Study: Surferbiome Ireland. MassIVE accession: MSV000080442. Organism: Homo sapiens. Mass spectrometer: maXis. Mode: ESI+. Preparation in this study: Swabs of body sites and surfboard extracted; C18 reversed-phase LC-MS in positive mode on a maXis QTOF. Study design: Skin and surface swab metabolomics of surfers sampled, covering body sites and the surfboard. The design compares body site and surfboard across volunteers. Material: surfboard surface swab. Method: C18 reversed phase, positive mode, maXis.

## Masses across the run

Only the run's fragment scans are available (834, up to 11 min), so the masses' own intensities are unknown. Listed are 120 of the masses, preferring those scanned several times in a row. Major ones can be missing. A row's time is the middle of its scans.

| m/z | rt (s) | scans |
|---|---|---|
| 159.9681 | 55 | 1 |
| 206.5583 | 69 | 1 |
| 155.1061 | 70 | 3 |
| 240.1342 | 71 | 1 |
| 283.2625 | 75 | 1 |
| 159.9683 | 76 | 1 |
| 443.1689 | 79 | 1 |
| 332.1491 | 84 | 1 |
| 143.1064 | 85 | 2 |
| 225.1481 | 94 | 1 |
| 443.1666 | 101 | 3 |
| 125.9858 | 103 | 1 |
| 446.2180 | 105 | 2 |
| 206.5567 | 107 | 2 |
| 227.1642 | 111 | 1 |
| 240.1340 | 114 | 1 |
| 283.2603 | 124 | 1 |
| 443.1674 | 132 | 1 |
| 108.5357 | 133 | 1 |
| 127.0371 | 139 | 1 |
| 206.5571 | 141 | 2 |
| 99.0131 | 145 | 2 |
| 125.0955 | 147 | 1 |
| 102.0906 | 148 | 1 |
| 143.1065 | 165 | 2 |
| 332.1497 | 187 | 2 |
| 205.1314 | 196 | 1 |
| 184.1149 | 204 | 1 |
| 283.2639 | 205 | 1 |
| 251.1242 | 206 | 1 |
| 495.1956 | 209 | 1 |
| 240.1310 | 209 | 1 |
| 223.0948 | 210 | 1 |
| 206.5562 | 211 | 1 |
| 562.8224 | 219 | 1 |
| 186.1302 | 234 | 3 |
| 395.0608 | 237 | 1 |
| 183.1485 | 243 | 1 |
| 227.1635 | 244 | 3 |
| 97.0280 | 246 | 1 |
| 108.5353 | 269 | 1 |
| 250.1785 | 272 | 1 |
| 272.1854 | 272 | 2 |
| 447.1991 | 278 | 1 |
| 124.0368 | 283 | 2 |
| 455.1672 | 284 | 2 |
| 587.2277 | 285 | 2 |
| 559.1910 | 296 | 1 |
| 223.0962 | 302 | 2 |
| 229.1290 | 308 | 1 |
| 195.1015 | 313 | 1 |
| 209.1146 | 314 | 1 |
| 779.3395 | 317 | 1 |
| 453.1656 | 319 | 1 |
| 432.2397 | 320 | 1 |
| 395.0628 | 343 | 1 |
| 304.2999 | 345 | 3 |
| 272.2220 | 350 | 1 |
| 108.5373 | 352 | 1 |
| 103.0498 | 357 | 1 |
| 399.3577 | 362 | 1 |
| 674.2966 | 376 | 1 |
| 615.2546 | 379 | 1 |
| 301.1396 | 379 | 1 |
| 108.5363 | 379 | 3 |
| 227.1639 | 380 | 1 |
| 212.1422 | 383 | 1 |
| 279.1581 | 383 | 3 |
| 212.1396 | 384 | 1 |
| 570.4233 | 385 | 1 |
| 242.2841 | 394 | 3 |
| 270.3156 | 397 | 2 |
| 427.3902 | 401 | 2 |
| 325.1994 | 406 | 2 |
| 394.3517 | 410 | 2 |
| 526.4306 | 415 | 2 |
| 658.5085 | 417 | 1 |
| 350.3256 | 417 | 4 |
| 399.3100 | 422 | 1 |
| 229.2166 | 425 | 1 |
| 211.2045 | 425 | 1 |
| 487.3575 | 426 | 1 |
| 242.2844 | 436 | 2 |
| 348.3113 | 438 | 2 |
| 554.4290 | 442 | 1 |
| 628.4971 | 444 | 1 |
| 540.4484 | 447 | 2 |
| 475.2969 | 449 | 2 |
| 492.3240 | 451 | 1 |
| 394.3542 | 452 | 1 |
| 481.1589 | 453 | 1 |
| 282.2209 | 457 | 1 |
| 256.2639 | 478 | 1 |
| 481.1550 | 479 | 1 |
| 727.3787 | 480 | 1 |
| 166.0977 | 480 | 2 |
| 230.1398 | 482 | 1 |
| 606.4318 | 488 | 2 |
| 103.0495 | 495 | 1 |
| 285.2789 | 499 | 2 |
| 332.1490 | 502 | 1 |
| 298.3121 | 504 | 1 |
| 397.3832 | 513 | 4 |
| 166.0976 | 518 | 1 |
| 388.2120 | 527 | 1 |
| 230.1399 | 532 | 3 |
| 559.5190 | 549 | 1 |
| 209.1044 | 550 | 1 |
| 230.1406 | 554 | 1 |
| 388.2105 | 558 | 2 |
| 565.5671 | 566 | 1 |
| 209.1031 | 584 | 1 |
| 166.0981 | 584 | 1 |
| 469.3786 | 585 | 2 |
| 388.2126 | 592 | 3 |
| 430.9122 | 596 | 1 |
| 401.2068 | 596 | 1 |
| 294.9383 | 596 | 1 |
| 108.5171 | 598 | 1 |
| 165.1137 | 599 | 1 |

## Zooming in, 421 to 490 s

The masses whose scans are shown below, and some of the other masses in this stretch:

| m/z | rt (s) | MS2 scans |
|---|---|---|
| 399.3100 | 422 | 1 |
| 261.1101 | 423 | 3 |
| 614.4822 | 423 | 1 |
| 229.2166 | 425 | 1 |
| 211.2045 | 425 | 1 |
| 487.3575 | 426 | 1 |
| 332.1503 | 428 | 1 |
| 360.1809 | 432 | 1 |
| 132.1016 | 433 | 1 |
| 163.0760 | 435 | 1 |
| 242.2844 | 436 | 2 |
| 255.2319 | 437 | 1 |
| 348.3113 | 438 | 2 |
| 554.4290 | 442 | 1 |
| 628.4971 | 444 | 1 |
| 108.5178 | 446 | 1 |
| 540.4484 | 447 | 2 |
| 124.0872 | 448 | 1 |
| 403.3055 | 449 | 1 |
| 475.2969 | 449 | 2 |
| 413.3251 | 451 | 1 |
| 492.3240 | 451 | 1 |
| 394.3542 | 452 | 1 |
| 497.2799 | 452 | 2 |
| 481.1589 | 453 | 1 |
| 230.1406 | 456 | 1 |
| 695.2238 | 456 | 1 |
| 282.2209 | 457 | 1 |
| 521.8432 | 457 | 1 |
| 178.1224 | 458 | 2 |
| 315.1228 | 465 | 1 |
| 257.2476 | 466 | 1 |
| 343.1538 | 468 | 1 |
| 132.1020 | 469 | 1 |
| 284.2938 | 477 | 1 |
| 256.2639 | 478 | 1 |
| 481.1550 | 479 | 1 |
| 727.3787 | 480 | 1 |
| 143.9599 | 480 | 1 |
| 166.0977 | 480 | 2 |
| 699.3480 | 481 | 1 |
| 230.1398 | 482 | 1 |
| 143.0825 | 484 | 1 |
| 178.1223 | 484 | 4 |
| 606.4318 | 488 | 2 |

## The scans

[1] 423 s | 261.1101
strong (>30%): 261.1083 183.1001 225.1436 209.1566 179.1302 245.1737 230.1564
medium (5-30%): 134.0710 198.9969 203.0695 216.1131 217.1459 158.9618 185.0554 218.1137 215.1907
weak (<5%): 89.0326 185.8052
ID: Best ion formula, uncertain: C13H18NaO4+. This ion alone may not settle the call.

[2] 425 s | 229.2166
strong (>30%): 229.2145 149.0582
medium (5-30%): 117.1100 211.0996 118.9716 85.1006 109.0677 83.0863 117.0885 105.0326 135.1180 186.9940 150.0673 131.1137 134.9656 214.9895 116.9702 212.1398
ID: Small ions: 85.1006 C6H13+, 83.0863 C6H11+. Formula: undetermined. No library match.

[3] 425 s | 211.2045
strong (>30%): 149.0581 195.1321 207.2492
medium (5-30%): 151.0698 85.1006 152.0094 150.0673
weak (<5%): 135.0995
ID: The ion is C14H27O+. This scan alone may not settle the call. Much of the strong signal is not assigned to this ion.

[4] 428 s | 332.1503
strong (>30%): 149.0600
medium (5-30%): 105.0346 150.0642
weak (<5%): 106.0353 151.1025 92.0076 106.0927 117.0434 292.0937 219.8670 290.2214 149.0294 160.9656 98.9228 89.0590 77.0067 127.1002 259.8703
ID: Tentatively Diethylene glycol dibenzoate, O=C(OCCOCCOC(=O)c1ccccc1)c1ccccc1 (C18H18O5, [M+NH4]+). (p = 0.64). Class: Benzene and substituted derivatives. This scan alone may not settle the call.
Chance of each structure for C18H18O5 [M+NH4]+:
  0.64 Diethylene glycol dibenzoate, O=C(OCCOCCOC(=O)c1ccccc1)c1ccccc1
  0.36 other
Annotated peaks:
  149.0600 = C9H9O2+

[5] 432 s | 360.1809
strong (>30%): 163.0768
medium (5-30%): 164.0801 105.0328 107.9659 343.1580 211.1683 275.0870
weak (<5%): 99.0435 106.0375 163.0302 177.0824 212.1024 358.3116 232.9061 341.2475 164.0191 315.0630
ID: Best ion formula, uncertain: C20H26NO5+. This scan alone may not settle the call.

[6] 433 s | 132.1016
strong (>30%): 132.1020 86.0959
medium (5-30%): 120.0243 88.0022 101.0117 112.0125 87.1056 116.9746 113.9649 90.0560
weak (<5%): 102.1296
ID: The ion is C6H14NO2+. This scan alone may not settle the call.

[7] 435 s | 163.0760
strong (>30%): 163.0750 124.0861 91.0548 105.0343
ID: C10H11O2+; most likely C10H10O2 as [M+H]+. No structure assigned.

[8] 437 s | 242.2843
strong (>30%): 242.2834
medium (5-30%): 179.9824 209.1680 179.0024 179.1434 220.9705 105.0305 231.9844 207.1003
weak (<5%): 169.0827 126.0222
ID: Best ion formula, uncertain: C16H36N+.

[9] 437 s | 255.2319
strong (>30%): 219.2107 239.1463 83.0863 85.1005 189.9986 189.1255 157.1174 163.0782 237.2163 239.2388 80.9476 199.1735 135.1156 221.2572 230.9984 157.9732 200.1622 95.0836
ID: C16H31O2+; most likely C16H30O2 as [M+H]+. No structure assigned. Much of the strong signal is not assigned to this ion.

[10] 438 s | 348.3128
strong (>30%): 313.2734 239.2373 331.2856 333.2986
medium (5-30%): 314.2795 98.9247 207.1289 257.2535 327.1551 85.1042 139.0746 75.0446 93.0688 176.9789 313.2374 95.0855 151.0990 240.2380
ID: C19H42NO4+; most likely C19H38O4 as [M+NH4]+. No structure assigned.

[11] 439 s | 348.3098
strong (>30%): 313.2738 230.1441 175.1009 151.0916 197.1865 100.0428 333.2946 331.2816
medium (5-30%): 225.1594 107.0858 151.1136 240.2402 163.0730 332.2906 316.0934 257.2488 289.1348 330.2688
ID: The ion is C19H42NO4+. This scan alone may not settle the call. Much of the strong signal is not assigned to this ion.

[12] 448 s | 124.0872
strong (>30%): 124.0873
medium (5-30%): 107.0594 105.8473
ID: C6H10N3+; most likely C6H9N3 as [M+H]+. No structure assigned. This scan alone may not settle the call. (p = 0.82).
Chance of each structure for C6H9N3 [M+H]+:
  0.30 benzene-1,2,4-triamine, Nc1ccc(N)c(N)c1
  0.15 benzene-1,3,5-triamine, Nc1cc(N)cc(N)c1
  0.55 other
Annotated peaks:
  124.0873 = precursor
  107.0594 = C6H7N2+

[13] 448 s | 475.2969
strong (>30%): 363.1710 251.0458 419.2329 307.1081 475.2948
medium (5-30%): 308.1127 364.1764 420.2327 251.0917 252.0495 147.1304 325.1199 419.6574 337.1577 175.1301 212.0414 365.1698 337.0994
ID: Best ion formula, uncertain: C28H44O4P+. (p = 0.54). Class: Organic phosphoric acids and derivatives.
Chance of each structure for C28H43O4P [M+H]+:
  0.20 CC(C)(C)CC(C)(C)c1ccc(OP(=O)(O)Oc2ccc(C(C)(C)CC(C)(C)C)cc2)cc1
  0.06 bis(4-octylphenyl) hydrogen phosphate, CCCCCCCCc1ccc(OP(=O)(O)Oc2ccc(CCCCCCCC)cc2)cc1
  0.05 bis(4-tert-butylphenyl) 2-ethylhexyl phosphate, CCCCC(CC)COP(=O)(Oc1ccc(C(C)(C)C)cc1)Oc1ccc(C(C)(C)C)cc1
  0.05 bis(2,4-ditert-butylphenyl) hydrogen phosphate, CC(C)(C)c1ccc(OP(=O)(O)Oc2ccc(C(C)(C)C)cc2C(C)(C)C)c(C(C)(C)C)c1
  0.64 other
Annotated peaks:
  475.2948 = precursor
  419.2329 = C24H36O4P+
  363.1710 = C20H28O4P+
  337.1577 = C18H26O4P+
  307.1081 = C16H20O4P+
  251.0458 = C12H12O4P+

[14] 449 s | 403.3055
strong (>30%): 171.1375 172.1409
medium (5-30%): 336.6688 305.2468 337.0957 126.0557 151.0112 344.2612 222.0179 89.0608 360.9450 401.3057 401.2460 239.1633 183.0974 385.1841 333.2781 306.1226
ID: Best ion formula, uncertain: C22H43O6+. Much of the strong signal is not assigned to this ion.

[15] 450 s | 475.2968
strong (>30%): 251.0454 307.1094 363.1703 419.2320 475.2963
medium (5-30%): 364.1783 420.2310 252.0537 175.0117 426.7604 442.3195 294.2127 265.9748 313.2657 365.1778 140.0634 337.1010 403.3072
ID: Best ion formula, uncertain: C28H44O4P+. (p = 0.57). Class: Organic phosphoric acids and derivatives.
Chance of each structure for C28H43O4P [M+H]+:
  0.13 CC(C)(C)CC(C)(C)c1ccc(OP(=O)(O)Oc2ccc(C(C)(C)CC(C)(C)C)cc2)cc1
  0.04 bis(2,4-ditert-butylphenyl) hydrogen phosphate, CC(C)(C)c1ccc(OP(=O)(O)Oc2ccc(C(C)(C)C)cc2C(C)(C)C)c(C(C)(C)C)c1
  0.83 other
Annotated peaks:
  475.2963 = precursor
  419.2320 = C24H36O4P+
  364.1783 = C20H29O4P+•
  363.1703 = C20H28O4P+
  307.1094 = C16H20O4P+
  252.0537 = C12H13O4P+•
  251.0454 = C12H12O4P+

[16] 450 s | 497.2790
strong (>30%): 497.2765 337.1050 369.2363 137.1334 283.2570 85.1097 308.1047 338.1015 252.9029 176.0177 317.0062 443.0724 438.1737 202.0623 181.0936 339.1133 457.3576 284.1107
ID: Best ion formula, uncertain: C28H43NaO4P+. This ion alone may not settle the call. Much of the strong signal is not assigned to this ion.

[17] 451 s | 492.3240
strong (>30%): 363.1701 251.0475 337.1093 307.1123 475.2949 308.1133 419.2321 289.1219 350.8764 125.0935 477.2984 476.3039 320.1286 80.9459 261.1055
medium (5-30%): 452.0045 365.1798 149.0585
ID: Best ion formula, uncertain: C28H47NO4P+. The call may need more than this one scan.

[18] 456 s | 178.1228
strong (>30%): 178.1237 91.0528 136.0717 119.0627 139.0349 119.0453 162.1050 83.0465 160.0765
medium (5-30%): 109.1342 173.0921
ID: Best ion formula, uncertain: C11H16NO+. Much of the strong signal is not assigned to this ion.

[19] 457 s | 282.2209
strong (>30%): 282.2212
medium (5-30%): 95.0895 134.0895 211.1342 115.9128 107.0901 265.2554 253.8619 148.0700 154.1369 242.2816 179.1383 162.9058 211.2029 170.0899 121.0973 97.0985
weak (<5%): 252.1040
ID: Best ion formula, uncertain: C20H28N+. This scan alone may not settle the call. Much of the strong signal is not assigned to this ion.

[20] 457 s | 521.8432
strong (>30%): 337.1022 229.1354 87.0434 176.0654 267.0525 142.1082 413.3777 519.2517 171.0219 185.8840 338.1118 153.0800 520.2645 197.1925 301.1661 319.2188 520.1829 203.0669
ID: Small ions: 142.1082 C5H12N5+, 87.0434 C4H7O2+. Formula: undetermined. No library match.

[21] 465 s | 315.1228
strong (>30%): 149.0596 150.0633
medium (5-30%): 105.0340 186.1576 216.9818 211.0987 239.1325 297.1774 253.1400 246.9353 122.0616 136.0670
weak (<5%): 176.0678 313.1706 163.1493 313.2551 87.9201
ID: [M+H]+ of C18H18O5; a weak lead is Diethylene glycol dibenzoate, O=C(OCCOCCOC(=O)c1ccccc1)c1ccccc1 or something close to it. This scan alone may not settle the call. (p = 0.53).
Chance of each structure for C18H18O5 [M+H]+:
  0.31 Diethylene glycol dibenzoate, O=C(OCCOCCOC(=O)c1ccccc1)c1ccccc1
  0.69 other
Annotated peaks:
  149.0596 = C9H9O2+
  105.0340 = C7H5O+

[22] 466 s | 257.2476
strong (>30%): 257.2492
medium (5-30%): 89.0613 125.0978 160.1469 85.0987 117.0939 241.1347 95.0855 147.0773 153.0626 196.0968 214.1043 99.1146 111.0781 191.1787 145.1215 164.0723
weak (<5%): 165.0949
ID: C16H33O2+; most likely C16H32O2 as [M+H]+. No structure assigned.

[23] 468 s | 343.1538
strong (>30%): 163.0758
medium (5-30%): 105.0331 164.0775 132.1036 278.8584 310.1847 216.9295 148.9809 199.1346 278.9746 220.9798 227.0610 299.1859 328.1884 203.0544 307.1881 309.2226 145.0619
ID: Likely Di(propylene glycol) dibenzoate, CC(COCC(C)OC(=O)c1ccccc1)OC(=O)c1ccccc1 or a close isomer (C20H22O5, [M+H]+). (p = 0.74).
Chance of each structure for C20H22O5 [M+H]+:
  0.43 Di(propylene glycol) dibenzoate, CC(COCC(C)OC(=O)c1ccccc1)OC(=O)c1ccccc1
  0.57 other
Annotated peaks:
  163.0758 = C10H11O2+
  105.0331 = C7H5O+

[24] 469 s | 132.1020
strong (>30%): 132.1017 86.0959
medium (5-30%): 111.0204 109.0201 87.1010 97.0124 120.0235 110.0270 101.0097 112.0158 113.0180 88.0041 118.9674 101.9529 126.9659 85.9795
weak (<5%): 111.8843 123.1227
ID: C6H14NO2+; most likely C6H13NO2 as [M+H]+. No structure assigned.

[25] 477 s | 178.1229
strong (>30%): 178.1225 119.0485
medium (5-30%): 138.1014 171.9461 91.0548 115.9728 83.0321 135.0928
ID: The ion is C11H16NO+.

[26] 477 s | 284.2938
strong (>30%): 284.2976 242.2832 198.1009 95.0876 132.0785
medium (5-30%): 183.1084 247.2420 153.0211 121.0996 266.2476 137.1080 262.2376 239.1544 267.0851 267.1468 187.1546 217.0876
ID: Losses from the precursor: C2H2O to 242.2832. Formula: undetermined. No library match.

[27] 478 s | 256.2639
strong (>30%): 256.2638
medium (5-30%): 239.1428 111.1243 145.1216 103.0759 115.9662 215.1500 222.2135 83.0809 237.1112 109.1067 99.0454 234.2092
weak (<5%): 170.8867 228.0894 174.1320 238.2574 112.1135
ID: Best ion formula, uncertain: C16H34NO+.

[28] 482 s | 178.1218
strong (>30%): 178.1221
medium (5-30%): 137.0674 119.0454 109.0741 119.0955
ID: The ion is C11H16NO+. This scan alone may not settle the call.

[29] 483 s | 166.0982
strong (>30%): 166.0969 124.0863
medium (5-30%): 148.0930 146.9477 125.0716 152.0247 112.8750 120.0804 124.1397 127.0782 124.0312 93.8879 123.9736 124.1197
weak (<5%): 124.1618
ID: Best ion formula, uncertain: C8H12N3O+. The call may need more than this one scan. (p = 0.65).
Annotated peaks:
  166.0969 = precursor
  125.0716 = C6H9N2O+
  124.0863 = C6H10N3+

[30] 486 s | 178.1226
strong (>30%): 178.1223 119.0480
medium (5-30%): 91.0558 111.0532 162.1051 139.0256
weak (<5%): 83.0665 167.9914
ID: The ion is C11H16NO+. This scan alone may not settle the call.

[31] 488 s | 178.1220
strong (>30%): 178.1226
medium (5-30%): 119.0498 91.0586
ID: The ion is C11H16NO+. (p = 1.00).
Chance of each structure for C11H16NO [M]+:
  0.28 trimethyl(phenacyl)azanium, C[N+](C)(C)CC(=O)c1ccccc1
  0.18 (2-formylphenyl)methyl-trimethylazanium, C[N+](C)(C)Cc1ccccc1C=O
  0.13 [(E)-2-(4-hydroxyphenyl)ethenyl]-trimethylazanium, C[N+](C)(C)C=Cc1ccc(O)cc1
  0.05 trimethyl-(4-methylbenzoyl)azanium, Cc1ccc(C(=O)[N+](C)(C)C)cc1
  0.36 other
Annotated peaks:
  178.1226 = precursor
  119.0498 = C8H7O+

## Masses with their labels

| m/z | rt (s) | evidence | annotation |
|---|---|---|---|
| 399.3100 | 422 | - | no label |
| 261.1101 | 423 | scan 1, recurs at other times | tentatively C13H18NaO4+ (perhaps background, or a peak's tail) |
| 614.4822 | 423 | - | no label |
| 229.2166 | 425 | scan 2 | no label |
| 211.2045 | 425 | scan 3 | probably C14H27O+ (the spectrum may be mixed) |
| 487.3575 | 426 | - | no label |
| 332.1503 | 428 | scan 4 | tentatively Diethylene glycol dibenzoate, C18H18O5 [M+NH4]+, usually a lab contaminant |
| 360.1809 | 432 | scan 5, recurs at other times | tentatively C20H26NO5+ (perhaps background, or a peak's tail) |
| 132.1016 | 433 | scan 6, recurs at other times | probably C6H14NO2+ (perhaps background, or a peak's tail) |
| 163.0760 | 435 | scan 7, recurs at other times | probably C10H10O2 [M+H]+ (perhaps background, or a peak's tail) |
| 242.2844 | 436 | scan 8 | tentatively C16H36N+ |
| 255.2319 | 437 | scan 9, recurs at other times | probably C16H30O2 [M+H]+ (the spectrum may be mixed) (perhaps background, or a peak's tail) |
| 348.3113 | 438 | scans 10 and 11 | probably C19H38O4 [M+NH4]+ |
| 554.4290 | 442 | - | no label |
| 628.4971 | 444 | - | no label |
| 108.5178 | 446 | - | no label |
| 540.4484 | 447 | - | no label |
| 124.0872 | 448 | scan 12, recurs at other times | probably C6H9N3 [M+H]+ (perhaps background, or a peak's tail) |
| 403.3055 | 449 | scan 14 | tentatively C22H43O6+ (the spectrum may be mixed) |
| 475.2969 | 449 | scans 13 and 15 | tentatively C28H44O4P+ |
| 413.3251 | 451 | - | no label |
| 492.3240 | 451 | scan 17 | tentatively C28H47NO4P+ |
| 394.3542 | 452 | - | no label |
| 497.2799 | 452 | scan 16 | tentatively C28H43NaO4P+ (the spectrum may be mixed) |
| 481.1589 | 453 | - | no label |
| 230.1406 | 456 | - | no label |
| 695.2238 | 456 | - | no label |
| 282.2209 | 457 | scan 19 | tentatively C20H28N+ (the spectrum may be mixed) |
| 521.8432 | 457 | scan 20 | no label |
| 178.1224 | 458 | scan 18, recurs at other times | tentatively C11H16NO+ (the spectrum may be mixed) (perhaps background, or a peak's tail) |
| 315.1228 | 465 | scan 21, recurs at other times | tentatively Diethylene glycol dibenzoate or an isomer, C18H18O5 [M+H]+, usually a lab contaminant (perhaps background, or a peak's tail) |
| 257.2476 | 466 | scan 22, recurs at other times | probably C16H32O2 [M+H]+ (perhaps background, or a peak's tail) |
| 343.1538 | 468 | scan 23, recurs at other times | likely Di(propylene glycol) dibenzoate or an isomer, C20H22O5 [M+H]+, usually a lab contaminant (perhaps background, or a peak's tail) |
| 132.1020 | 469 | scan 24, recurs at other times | probably C6H13NO2 [M+H]+ (perhaps background, or a peak's tail) |
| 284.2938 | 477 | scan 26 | no label |
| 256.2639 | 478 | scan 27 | tentatively C16H34NO+ |
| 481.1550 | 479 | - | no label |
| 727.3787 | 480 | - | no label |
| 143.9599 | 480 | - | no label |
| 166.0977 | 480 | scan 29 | tentatively C8H12N3O+ |
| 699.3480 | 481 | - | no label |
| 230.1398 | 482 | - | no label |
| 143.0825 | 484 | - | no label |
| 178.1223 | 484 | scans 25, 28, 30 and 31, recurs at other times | probably C11H16NO+ (perhaps background, or a peak's tail) |
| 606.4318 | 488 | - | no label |